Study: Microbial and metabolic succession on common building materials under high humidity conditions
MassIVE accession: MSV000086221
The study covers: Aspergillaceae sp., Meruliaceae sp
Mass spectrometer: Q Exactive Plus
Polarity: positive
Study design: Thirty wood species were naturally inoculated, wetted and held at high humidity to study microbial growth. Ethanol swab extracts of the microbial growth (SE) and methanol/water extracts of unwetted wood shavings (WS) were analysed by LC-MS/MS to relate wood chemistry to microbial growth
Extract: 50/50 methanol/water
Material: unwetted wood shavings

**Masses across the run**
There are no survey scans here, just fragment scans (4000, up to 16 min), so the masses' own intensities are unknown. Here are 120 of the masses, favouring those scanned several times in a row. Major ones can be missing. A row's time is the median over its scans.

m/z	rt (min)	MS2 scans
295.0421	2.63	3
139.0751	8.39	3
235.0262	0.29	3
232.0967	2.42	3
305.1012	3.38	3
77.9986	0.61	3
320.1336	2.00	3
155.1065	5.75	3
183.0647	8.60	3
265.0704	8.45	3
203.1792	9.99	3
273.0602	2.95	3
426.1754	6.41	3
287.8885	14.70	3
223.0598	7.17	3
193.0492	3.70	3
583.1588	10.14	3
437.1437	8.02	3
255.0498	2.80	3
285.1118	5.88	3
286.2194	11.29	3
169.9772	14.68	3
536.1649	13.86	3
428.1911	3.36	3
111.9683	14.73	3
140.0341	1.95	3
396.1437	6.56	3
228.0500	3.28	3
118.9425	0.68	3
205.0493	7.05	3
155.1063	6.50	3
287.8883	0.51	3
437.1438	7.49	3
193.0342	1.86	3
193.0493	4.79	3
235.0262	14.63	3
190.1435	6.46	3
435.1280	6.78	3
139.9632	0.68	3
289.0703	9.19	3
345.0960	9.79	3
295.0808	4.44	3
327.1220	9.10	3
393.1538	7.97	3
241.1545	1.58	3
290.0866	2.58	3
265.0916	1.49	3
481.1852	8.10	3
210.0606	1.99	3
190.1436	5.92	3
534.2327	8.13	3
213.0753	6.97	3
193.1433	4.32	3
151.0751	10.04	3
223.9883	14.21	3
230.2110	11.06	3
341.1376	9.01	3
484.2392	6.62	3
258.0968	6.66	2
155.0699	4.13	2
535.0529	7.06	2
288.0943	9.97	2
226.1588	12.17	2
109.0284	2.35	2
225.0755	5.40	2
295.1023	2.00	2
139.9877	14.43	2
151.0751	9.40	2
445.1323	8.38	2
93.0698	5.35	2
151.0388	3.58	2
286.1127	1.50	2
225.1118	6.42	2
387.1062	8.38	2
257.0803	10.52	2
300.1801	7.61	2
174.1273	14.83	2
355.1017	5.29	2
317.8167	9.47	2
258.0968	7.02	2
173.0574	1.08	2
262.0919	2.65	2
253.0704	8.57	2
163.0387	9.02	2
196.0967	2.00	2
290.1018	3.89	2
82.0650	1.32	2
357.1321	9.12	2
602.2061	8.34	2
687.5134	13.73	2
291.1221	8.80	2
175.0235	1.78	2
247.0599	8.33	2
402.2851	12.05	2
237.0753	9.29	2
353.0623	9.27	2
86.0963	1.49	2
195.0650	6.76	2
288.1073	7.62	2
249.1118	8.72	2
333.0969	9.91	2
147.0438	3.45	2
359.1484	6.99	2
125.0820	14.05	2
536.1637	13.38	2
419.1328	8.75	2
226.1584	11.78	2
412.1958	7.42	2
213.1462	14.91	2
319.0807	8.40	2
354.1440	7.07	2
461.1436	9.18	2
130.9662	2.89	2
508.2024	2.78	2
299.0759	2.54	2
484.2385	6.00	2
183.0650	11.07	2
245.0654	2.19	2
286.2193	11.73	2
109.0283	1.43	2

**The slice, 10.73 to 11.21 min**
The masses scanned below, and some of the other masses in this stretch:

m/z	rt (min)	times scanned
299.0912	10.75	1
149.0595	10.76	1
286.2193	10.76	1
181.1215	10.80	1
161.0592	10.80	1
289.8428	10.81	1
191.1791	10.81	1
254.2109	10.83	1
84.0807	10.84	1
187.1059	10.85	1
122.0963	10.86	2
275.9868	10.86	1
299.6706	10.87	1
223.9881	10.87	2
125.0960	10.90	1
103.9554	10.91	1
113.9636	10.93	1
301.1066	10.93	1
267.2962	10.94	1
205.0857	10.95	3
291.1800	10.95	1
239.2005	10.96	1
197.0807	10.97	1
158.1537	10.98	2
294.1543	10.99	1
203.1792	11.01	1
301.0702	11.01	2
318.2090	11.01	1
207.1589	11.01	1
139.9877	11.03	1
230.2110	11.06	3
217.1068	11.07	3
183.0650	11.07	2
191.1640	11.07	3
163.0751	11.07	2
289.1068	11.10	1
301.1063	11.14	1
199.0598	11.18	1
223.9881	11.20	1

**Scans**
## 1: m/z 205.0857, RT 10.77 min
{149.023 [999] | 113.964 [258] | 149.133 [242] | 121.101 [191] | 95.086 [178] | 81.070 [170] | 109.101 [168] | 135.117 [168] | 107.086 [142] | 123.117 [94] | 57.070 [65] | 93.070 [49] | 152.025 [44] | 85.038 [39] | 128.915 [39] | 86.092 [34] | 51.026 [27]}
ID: Ion formula C12H13O3+; adduct and structure open. Estimated probability 1.00. Class: Benzene and substituted derivatives.
Annotated peaks: 57.070 C4H9+; 81.070 C6H9+; 93.070 C7H9+; 107.086 C8H11+ loss of C4H2O3; 121.101 C9H13+ loss of C3O3; 149.023 C8H5O3+ loss of C4H8

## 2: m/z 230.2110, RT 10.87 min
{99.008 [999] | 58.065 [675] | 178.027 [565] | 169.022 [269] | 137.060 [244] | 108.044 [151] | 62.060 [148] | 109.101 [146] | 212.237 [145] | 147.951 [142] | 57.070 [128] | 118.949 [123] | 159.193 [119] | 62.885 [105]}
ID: Tentative composition C13H28NO2+.

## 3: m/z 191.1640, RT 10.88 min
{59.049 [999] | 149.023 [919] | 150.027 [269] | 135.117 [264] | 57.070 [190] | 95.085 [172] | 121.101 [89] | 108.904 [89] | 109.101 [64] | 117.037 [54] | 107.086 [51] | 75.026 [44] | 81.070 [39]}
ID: Ion C10H23O3+, likely [M+H]+ of C10H22O3; structure open.

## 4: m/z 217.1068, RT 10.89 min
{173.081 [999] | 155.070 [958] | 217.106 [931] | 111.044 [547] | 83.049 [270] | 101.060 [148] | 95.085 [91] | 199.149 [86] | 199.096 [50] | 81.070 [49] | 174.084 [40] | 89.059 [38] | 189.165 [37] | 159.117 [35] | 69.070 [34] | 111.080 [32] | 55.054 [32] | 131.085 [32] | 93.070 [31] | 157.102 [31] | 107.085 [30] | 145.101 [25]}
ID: Tentatively Lactone G (AA-DEG), O=C1CCCCC(=O)OCCOCCO1 or a related isomer (C10H16O5, [M+H]+). Estimated probability 0.65.
Structure candidates, most likely first: 0.46 Lactone G (AA-DEG), O=C1CCCCC(=O)OCCOCCO1 as [M+H]+; 0.07 bis(2-hydroxyethyl) hexanedioate, O=C(CCCCC(=O)OCCO)OCCO as [M+H-H2O]+; 0.06 6-[2-(2-hydroxyethoxy)ethoxy]-6-oxohexanoic acid, O=C(O)CCCCC(=O)OCCOCCO as [M+H-H2O]+; 0.41 other
Annotated peaks: 81.070 C6H9+; 83.049 C5H7O+; 95.085 C7H11+; 101.060 C5H9O2+; 111.044 C6H7O2+; 155.070 C8H11O3+ loss of C2H6O2; 173.081 C8H13O4+ loss of C2H4O; 199.096 C10H15O4+ loss of H2O; 217.106 C10H17O5+ precursor

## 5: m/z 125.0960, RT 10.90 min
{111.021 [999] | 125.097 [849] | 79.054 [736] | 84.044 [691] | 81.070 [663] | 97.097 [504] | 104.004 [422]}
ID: Ion formula C8H13O+; adduct and structure open.

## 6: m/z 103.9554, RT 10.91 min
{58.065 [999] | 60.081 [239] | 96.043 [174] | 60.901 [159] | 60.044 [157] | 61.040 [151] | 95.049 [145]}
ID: Formula: undetermined. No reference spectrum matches.

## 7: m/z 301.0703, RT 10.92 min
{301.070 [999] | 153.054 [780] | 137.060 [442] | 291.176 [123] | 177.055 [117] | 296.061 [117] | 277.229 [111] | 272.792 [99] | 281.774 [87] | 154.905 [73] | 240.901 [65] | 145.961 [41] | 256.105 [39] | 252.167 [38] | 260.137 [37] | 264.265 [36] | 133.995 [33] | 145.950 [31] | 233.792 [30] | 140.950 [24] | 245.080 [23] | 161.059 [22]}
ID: Ion formula C16H13O6+; adduct and structure open. Estimated probability 0.94.
Annotated peaks: 137.060 C8H9O2+; 153.054 C8H9O3+; 177.055 C10H9O3+; 301.070 C16H13O6+ precursor

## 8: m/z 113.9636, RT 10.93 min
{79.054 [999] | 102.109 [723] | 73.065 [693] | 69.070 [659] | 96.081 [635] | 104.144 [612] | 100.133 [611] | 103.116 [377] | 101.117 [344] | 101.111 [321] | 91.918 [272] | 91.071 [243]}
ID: Formula: undetermined. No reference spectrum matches.

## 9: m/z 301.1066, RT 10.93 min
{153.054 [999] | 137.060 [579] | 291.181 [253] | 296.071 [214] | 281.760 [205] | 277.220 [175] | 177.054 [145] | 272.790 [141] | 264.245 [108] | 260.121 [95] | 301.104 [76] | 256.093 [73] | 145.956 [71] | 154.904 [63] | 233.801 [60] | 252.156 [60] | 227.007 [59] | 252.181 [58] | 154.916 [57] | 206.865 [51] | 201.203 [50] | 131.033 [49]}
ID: Ion C17H17O5+, likely [M+H]+ of C17H16O5; structure open. A better scan would help confirm this. Estimated probability 0.90.
Structure candidates for C17H16O5 [M+H]+, most likely first: 0.06 4-Hydroxyhomopterocarpin, COc1ccc2c(c1)OC1c3ccc(OC)c(O)c3OCC21; 0.05 8-Hydroxy-3,9-dimethoxypterocarpan, COc1ccc2c(c1)OCC1c3cc(O)c(OC)cc3OC21; 0.89 other
Annotated peaks: 131.033 C5H7O4+; 137.060 C8H9O2+; 153.054 C8H9O3+; 177.054 C10H9O3+; 301.104 C17H17O5+ precursor

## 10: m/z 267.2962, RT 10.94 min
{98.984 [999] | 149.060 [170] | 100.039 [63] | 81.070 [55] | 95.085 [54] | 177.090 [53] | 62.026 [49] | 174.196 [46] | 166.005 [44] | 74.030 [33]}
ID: Formula: undetermined. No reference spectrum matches.

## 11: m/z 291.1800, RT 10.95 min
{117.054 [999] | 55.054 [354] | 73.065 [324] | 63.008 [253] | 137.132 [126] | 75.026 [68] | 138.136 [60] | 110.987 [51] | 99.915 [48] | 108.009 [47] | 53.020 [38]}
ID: Ion C14H27O6+, likely [M+H]+ of C14H26O6; structure open. Estimated probability 0.93.
Structure candidates for C14H26O6 [M+H]+, most likely first: 0.08 CC(OC(=O)OC(C)(C)C)C(C)OC(=O)OC(C)(C)C; 0.04 CC(C)COC(=O)OC(C)C(C)OC(=O)OCC(C)C; 0.04 butan-2-yl 3-butan-2-yloxycarbonyloxybutan-2-yl carbonate, CCC(C)OC(=O)OC(C)C(C)OC(=O)OC(C)CC; 0.84 other
Annotated peaks: 55.054 C4H7+; 63.008 CH3O3+; 73.065 C4H9O+; 117.054 C5H9O3+; 137.132 C10H17+

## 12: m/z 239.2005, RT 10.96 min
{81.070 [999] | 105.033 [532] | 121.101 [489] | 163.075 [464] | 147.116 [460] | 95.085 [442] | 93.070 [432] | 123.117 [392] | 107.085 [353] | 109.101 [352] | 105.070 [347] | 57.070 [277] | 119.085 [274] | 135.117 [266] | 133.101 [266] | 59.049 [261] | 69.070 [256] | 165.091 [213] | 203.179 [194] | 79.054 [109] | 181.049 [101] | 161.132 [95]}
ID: Ion formula C15H27O2+; adduct and structure open. Estimated probability 1.00.
Annotated peaks: 57.070 C4H9+; 59.049 C3H7O+; 69.070 C5H9+; 79.054 C6H7+; 81.070 C6H9+; 93.070 C7H9+; 95.085 C7H11+; 105.070 C8H9+; 107.085 C8H11+; 109.101 C8H13+; 119.085 C9H11+; 121.101 C9H13+; 123.117 C9H15+; 135.117 C10H15+; 161.132 C12H17+; 203.179 C15H23+ loss of 2 H2O

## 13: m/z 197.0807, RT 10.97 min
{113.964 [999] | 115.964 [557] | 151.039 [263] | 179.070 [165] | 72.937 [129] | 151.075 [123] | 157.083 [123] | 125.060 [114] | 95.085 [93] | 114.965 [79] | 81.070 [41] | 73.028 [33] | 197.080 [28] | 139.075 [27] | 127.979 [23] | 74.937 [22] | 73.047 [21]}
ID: Ion C10H13O4+, likely [M+H]+ of C10H12O4; structure open. Some main peaks are unassigned, so the spectrum may be mixed.

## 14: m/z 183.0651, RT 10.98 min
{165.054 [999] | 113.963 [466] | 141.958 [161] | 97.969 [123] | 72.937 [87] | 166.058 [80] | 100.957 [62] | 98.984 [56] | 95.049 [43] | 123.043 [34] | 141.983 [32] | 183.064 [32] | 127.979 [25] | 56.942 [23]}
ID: Ion C9H11O4+, likely [M+H]+ of C9H10O4; structure open. Estimated probability 0.99.
Annotated peaks: 95.049 C6H7O+ loss of C3H4O3; 165.054 C9H9O3+ loss of H2O; 183.064 C9H11O4+ precursor

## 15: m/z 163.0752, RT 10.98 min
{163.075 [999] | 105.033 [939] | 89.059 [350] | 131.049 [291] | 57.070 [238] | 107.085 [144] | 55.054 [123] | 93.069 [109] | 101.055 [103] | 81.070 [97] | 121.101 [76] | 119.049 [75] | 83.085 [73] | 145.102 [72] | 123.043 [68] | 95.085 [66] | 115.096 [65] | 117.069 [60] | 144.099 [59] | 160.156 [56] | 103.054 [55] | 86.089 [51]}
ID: Ion formula C10H11O2+; adduct and structure open. Estimated probability 1.00.
Structure candidates for C10H10O2 [M+H]+, most likely first: 0.15 Benzoylacetone, CC(=O)CC(=O)c1ccccc1; 0.85 other
Annotated peaks: 55.054 C4H7+; 81.070 C6H9+ loss of C4H2O2; 93.069 C7H9+ loss of C3H2O2; 103.054 C8H7+ loss of C2H4O2; 105.033 C7H5O+ loss of C3H6O; 107.085 C8H11+ loss of C2O2; 117.069 C9H9+ loss of CH2O2; 119.049 C8H7O+ loss of C2H4O; 123.043 C7H7O2+ loss of C3H4; 131.049 C9H7O+ loss of CH4O; 163.075 C10H11O2+ precursor

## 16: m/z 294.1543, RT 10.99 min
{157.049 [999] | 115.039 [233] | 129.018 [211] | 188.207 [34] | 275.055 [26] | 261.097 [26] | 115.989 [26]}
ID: [M+NH4]+ of C12H20O7, probably Triethyl citrate, CCOC(=O)CC(O)(CC(=O)OCC)C(=O)OCC. Estimated probability 0.87. Class: Carboxylic acids and derivatives.
Structure candidates for C12H20O7 [M+NH4]+, most likely first: 0.87 Triethyl citrate, CCOC(=O)CC(O)(CC(=O)OCC)C(=O)OCC; 0.13 other
Annotated peaks: 115.039 C5H7O3+; 129.018 C5H5O4+; 157.049 C7H9O4+

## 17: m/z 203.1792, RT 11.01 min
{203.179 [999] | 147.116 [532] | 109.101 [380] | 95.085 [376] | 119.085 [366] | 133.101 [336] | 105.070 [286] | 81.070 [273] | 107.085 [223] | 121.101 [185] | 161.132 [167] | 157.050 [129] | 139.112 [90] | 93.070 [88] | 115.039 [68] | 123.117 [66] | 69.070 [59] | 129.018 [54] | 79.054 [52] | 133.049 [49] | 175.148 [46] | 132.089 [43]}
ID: Ion formula C15H23+; adduct and structure open. Estimated probability 1.00.
Annotated peaks: 69.070 C5H9+; 79.054 C6H7+; 81.070 C6H9+; 93.070 C7H9+; 95.085 C7H11+; 105.070 C8H9+ loss of C7H14; 107.085 C8H11+ loss of C7H12; 109.101 C8H13+ loss of C7H10; 119.085 C9H11+ loss of C6H12; 121.101 C9H13+ loss of C6H10; 123.117 C9H15+ loss of C6H8; 133.101 C10H13+ loss of C5H10; 147.116 C11H15+ loss of C4H8; 161.132 C12H17+ loss of C3H6; 175.148 C13H19+ loss of C2H4; 203.179 C15H23+ precursor

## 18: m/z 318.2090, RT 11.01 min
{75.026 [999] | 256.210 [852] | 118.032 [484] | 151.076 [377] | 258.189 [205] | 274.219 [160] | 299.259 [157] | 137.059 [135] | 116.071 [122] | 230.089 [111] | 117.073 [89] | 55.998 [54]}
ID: Tentative composition C16H32NO3S+. Estimated probability 0.63.
Annotated peaks: 75.026 C3H7S+; 116.071 C5H10NO2+; 117.073 C6H13S+; 118.032 C4H8NOS+; 137.059 C8H9O2+; 151.076 C9H11O2+; 256.210 C15H30NS+ loss of CH2O3; 258.189 C14H28NOS+ loss of C2H4O2; 274.219 C15H32NOS+ loss of CO2

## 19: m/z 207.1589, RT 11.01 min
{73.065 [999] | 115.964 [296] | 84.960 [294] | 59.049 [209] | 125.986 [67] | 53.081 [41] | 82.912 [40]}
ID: Ion C10H23O4+, likely [M+H]+ of C10H22O4; structure open. The call may need more than this one scan. Estimated probability 0.70.
Structure candidates for C10H22O4 [M+H]+, most likely first: 0.32 COCC(C)OCC(C)OCC(C)O; 0.03 2-[2-(2-methoxypropoxy)propoxy]propan-1-ol, COC(C)COC(C)COC(C)CO; 0.65 other
Annotated peaks: 59.049 C3H7O+; 73.065 C4H9O+

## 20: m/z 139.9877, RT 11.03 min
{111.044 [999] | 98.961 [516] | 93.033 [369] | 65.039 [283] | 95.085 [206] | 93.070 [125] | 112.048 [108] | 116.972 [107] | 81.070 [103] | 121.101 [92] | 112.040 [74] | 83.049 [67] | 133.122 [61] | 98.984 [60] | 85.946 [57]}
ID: Formula: undetermined. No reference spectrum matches.

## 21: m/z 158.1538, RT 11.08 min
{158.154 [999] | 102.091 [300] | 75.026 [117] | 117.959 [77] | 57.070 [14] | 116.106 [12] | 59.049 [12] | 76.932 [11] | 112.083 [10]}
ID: Ion C9H20NO+, likely [M+H]+ of C9H19NO; structure open. Estimated probability 0.92.
Annotated peaks: 57.070 C4H9+; 102.091 C5H12NO+ loss of C4H8; 158.154 C9H20NO+ precursor

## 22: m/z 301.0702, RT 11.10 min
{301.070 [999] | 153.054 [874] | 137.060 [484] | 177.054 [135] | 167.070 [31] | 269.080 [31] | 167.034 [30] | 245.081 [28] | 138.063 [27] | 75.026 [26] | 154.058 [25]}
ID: Ion formula C16H13O6+; adduct and structure open. Estimated probability 1.00.
Annotated peaks: 137.060 C8H9O2+; 153.054 C8H9O3+; 177.054 C10H9O3+; 301.070 C16H13O6+ precursor

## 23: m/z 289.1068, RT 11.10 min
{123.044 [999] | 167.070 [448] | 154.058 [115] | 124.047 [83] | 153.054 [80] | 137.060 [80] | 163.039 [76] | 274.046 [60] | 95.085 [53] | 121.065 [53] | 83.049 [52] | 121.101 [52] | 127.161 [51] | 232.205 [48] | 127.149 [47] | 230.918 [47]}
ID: Ion C16H17O5+, likely [M+H]+ of C16H16O5; structure open. Estimated probability 0.95.
Annotated peaks: 83.049 C5H7O+; 95.085 C7H11+; 121.065 C8H9O+; 121.101 C9H13+; 123.044 C7H7O2+; 137.060 C8H9O2+; 153.054 C8H9O3+; 163.039 C9H7O3+; 167.070 C9H11O3+

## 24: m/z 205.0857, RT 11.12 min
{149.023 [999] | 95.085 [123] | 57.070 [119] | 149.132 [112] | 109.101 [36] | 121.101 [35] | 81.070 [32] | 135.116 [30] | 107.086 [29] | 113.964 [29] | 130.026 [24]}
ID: Ion formula C12H13O3+; adduct and structure open. Estimated probability 1.00. Class: Benzene and substituted derivatives.
Annotated peaks: 57.070 C4H9+; 149.023 C8H5O3+ loss of C4H8

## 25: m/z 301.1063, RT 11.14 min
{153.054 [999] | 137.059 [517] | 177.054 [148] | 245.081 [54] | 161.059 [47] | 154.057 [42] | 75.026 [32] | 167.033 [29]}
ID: Level 3: related to the [M+H]+ ion of Pterocarpin methylether, COc1ccc2c(c1)OCC1c3cc4c(cc3OC21)OCO4, with +H2 (+2.0157 Da). That gives C17H16O5 ([M+H]+). Treat the relationship as a lead only.
Annotated peaks: 137.059 C8H9O2+; 153.054 C8H9O3+; 161.059 C10H9O2+; 177.054 C10H9O3+

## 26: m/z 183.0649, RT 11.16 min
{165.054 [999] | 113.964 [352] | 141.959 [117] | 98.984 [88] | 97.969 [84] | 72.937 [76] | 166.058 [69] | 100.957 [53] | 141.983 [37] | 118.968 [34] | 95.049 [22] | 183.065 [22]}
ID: Ion C9H11O4+, likely [M+H]+ of C9H10O4; structure open. Estimated probability 0.98.
Annotated peaks: 165.054 C9H9O3+ loss of H2O; 183.065 C9H11O4+ precursor

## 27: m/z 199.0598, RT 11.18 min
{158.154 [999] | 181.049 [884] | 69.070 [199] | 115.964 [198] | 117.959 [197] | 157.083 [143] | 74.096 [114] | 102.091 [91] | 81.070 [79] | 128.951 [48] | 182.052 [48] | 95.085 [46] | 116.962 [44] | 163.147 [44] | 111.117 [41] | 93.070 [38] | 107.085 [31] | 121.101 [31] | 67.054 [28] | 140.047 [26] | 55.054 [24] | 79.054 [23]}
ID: Ion C9H11O5+, likely [M+H]+ of C9H10O5; structure open. Some main peaks are unassigned, so the spectrum may be mixed.

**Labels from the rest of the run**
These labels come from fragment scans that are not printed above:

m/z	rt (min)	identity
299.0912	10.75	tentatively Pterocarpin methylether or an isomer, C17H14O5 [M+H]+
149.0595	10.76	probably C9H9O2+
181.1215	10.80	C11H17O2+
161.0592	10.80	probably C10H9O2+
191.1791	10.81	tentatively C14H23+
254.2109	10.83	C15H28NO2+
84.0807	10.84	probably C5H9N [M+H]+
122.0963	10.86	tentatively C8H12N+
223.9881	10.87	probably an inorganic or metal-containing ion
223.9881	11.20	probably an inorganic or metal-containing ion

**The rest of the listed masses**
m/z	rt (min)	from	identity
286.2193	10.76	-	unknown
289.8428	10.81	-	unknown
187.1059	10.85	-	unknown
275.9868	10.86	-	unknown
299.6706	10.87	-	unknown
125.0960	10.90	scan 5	probably C8H13O+
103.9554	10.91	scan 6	unknown
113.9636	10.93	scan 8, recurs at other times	unknown (perhaps background, or a peak's tail)
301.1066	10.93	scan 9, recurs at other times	probably C17H16O5 [M+H]+ (perhaps background, or a peak's tail)
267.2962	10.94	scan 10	unknown
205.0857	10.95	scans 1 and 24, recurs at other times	C12H13O3+ (perhaps background, or a peak's tail)
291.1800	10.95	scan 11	probably C14H26O6 [M+H]+
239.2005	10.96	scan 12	C15H27O2+
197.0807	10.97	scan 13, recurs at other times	probably C10H12O4 [M+H]+ (the spectrum may be mixed) (perhaps background, or a peak's tail)
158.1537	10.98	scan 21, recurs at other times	probably C9H19NO [M+H]+ (perhaps background, or a peak's tail)
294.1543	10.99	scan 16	likely Triethyl citrate, C12H20O7 [M+NH4]+, usually a lab contaminant
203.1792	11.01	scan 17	C15H23+
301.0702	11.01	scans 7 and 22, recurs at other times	C16H13O6+ (perhaps background, or a peak's tail)
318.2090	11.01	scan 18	tentatively C16H32NO3S+
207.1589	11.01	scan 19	probably C10H22O4 [M+H]+
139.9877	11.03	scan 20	unknown
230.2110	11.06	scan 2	tentatively C13H28NO2+
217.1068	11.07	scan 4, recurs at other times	tentatively Lactone G (AA-DEG) or an isomer, C10H16O5 [M+H]+, usually a lab contaminant (perhaps background, or a peak's tail)
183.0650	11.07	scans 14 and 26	probably C9H10O4 [M+H]+
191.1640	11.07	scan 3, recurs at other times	probably C10H22O3 [M+H]+ (perhaps background, or a peak's tail)
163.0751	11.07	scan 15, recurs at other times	C10H11O2+ (perhaps background, or a peak's tail)
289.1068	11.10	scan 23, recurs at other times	probably C16H16O5 [M+H]+ (perhaps background, or a peak's tail)
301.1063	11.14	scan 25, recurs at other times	probably C17H16O5 [M+H]+ (perhaps background, or a peak's tail)
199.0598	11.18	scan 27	probably C9H10O5 [M+H]+ (the spectrum may be mixed)